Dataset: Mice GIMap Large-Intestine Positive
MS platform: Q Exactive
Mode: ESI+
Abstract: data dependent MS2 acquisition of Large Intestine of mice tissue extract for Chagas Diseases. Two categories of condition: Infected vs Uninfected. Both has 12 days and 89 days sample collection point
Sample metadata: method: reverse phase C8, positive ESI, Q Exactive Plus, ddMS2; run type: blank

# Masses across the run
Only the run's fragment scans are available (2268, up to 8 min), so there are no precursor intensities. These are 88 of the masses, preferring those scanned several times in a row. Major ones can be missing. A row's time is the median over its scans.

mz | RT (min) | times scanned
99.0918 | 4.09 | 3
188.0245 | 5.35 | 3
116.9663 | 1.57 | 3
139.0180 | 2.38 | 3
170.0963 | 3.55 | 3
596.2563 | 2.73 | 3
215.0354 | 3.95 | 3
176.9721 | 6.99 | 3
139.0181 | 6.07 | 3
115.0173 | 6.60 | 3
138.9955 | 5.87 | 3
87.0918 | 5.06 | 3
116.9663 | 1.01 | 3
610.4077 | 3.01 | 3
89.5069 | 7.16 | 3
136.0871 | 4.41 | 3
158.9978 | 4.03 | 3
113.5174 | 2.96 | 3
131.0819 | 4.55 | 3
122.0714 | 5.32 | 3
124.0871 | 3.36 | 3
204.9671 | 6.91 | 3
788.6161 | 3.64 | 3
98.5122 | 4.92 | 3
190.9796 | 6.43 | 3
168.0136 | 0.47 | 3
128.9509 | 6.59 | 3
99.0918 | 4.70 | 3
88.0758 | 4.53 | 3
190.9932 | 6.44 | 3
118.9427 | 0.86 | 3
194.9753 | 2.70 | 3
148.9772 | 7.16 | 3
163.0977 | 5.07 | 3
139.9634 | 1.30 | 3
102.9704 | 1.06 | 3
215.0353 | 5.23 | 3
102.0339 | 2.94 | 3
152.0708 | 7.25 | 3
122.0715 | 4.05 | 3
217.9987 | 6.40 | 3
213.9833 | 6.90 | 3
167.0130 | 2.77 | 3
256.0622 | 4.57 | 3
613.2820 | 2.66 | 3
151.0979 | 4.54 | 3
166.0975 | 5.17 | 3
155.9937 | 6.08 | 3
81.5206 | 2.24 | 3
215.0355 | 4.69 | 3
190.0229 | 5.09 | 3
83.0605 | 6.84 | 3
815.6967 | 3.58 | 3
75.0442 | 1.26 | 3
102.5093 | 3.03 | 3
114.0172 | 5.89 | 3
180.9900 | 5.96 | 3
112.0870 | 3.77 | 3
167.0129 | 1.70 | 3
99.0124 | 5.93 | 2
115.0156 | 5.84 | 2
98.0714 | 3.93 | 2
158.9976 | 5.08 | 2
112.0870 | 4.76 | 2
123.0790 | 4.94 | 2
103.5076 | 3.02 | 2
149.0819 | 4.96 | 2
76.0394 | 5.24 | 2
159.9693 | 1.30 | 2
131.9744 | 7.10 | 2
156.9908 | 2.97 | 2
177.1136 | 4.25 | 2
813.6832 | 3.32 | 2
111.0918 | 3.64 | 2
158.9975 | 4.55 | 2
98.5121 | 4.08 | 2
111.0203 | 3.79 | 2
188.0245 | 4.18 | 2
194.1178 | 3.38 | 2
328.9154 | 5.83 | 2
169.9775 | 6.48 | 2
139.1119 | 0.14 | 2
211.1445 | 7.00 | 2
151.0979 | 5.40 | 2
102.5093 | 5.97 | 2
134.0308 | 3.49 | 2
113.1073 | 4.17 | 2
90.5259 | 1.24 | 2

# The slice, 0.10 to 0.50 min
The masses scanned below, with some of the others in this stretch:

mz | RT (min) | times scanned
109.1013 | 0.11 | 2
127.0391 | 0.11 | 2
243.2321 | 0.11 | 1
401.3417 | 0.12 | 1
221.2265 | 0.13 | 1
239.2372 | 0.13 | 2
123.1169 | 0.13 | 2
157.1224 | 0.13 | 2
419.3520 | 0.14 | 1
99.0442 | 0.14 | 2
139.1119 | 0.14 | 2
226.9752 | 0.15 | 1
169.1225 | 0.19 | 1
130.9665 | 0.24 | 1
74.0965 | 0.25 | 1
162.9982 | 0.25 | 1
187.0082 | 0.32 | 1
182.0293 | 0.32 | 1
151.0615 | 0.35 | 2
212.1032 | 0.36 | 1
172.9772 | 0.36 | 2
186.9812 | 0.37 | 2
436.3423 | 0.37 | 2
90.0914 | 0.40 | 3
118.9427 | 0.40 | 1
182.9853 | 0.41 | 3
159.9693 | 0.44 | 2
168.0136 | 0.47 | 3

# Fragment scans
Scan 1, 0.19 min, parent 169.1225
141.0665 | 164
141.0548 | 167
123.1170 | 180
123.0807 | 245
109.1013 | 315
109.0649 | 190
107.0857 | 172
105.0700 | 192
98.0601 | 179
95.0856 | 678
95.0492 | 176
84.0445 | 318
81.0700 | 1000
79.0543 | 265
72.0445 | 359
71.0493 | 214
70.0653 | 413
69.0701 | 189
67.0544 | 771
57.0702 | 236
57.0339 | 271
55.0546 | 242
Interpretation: Losses from the precursor: CH2O2 to 123.1170, C2H6O to 123.0807, C2H4O2 to 109.1013. By mass alone: 123.1170 C9H15+, 123.0807 C8H11O+, 109.1013 C8H13+, 109.0649 C7H9O+, 107.0857 C8H11+, 98.0601 C5H8NO+, 95.0856 C7H11+, 95.0492 C6H7O+, 81.0700 C6H9+, 79.0543 C6H7+, 71.0493 C4H7O+, 69.0701 C5H9+, 67.0544 C5H7+, 57.0702 C4H9+, 57.0339 C3H5O+, 55.0546 C4H7+.

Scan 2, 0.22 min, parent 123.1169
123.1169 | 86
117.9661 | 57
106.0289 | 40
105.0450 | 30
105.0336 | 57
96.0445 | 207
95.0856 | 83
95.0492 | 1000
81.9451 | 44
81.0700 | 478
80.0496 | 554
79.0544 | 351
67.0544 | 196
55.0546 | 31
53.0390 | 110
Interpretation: Ion formula C9H15+; adduct and structure open.

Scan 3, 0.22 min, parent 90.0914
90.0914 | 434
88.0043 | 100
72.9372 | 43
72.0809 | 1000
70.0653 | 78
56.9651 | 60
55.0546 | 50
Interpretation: [M+H]+ of C4H11NO, probably Dimethylethanolamine, CN(C)CCO. (p = 0.74). Likely class: Organonitrogen compounds.
Peak formulas, by exact mass: 55.0546: C4H7+ | 72.0809: C4H10N+ | 90.0914: precursor
Possible structures for C4H11NO [M+H]+ (probability): Dimethylethanolamine, CN(C)CCO: 74% | 1-(dimethylamino)ethanol, CC(O)N(C)C: 4% | 1-(methylamino)propan-2-ol, CNCC(C)O: 3% | none of these: 19%

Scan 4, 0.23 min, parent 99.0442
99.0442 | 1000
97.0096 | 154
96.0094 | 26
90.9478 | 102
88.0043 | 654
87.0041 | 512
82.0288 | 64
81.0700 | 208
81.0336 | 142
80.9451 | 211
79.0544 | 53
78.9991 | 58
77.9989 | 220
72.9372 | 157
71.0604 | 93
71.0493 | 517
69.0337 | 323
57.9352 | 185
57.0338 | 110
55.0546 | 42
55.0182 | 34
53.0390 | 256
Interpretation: Best ion formula, uncertain: C5H7O2+.

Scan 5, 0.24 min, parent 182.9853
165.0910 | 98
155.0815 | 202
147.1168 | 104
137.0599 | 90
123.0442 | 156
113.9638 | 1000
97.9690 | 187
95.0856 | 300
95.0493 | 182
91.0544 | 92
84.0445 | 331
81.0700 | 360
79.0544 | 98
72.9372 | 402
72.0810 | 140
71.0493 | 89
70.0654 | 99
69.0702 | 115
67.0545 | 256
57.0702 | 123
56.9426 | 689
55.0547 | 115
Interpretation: Likely iron adduct ion: FeC5H7N2O2+. This scan alone may not settle the call. (p = 0.90)

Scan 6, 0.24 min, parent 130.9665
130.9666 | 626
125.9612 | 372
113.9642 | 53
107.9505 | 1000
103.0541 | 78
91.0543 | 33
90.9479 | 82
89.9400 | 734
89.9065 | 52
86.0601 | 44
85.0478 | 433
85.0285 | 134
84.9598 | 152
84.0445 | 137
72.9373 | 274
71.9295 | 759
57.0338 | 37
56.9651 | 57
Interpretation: Reads as inorganic or metal-containing ion. (p = 0.80)

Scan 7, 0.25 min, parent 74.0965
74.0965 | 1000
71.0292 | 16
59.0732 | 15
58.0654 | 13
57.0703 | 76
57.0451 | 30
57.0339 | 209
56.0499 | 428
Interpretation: Best ion formula, uncertain: C4H12N+.

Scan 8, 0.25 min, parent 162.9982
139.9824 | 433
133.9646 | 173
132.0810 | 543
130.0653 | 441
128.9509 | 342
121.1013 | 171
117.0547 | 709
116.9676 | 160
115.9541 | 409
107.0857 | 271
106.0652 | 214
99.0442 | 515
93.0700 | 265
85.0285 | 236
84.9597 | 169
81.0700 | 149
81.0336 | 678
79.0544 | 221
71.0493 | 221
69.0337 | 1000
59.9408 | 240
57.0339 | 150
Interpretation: Reads as inorganic or metal-containing ion. This scan alone may not settle the call. (p = 0.78)

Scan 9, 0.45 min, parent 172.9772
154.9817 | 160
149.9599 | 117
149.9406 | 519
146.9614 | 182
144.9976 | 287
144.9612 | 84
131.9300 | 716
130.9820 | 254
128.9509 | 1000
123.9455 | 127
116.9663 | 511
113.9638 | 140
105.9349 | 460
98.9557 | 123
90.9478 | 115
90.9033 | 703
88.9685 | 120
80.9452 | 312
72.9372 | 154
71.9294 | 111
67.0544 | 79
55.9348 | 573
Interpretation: Reads as inorganic or metal-containing ion. (p = 0.80)

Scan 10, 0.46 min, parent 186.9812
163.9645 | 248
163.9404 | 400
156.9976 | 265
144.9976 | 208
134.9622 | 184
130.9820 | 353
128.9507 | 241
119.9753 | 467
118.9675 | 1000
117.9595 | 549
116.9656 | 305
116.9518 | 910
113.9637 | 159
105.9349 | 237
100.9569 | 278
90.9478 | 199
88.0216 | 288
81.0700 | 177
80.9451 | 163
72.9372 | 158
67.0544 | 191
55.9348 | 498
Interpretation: Reads as inorganic or metal-containing ion. (p = 0.80)

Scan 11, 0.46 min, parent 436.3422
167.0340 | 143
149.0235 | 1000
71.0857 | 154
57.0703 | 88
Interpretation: C26H46NO4+; most likely C26H42O4 as [M+NH4]+. No structure assigned. (p = 0.93). Likely class: Benzene and substituted derivatives.
Peak formulas, by exact mass: 57.0703: C4H9+ | 71.0857: C5H11+ | 149.0235: C8H5O3+ | 167.0340: C8H7O4+
Possible structures for C26H42O4 [M+NH4]+ (probability): Dinonyl phthalate, CCCCCCCCCOC(=O)c1ccccc1C(=O)OCCCCCCCCC: 11% | Octyl decyl phthalate, CCCCCCCCCCOC(=O)c1ccccc1C(=O)OCCCCCCCC: 5% | 1-O-heptyl 2-O-undecyl benzene-1,2-dicarboxylate, CCCCCCCCCCCOC(=O)c1ccccc1C(=O)OCCCCCCC: 4% | bis(2-ethylheptyl) benzene-1,2-dicarboxylate, CCCCCC(CC)COC(=O)c1ccccc1C(=O)OCC(CC)CCCCC: 3% | none of these: 77%

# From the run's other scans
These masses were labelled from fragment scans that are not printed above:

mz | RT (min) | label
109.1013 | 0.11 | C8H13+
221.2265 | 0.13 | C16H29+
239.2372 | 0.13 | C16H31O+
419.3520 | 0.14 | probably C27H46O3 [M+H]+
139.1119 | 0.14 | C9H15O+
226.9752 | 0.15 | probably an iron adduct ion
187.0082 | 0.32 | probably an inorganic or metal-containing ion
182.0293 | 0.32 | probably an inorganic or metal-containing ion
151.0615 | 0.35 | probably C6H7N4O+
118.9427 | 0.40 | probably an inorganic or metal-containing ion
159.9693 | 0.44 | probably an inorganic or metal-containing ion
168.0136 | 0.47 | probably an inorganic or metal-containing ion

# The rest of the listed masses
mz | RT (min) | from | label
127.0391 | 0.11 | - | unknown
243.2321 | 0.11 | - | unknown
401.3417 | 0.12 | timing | probably [M+H-H2O]+ of the molecule that gives 419.3520 (C27H46O3)
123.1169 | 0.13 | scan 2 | probably C9H15+
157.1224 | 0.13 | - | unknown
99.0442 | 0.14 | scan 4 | tentatively C5H7O2+
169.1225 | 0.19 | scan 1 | unknown
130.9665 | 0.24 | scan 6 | probably an inorganic or metal-containing ion
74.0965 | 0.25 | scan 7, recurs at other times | tentatively C4H12N+ (perhaps background, or a peak's tail)
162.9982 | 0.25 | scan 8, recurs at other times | probably an inorganic or metal-containing ion (perhaps background, or a peak's tail)
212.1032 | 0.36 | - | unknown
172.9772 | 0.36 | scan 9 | probably an inorganic or metal-containing ion
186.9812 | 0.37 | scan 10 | probably an inorganic or metal-containing ion
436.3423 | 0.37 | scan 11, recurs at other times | probably C26H42O4 [M+NH4]+ (perhaps background, or a peak's tail)
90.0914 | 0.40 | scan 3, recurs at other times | likely Dimethylethanolamine, C4H11NO [M+H]+ (perhaps background, or a peak's tail)
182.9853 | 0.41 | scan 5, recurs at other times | probably an iron adduct ion (perhaps background, or a peak's tail)

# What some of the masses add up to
- At 0.14 min, 2 masses probably come from one molecule, C27H46O3: 419.3520 [M+H]+ and 401.3417 [M+H-H2O]+.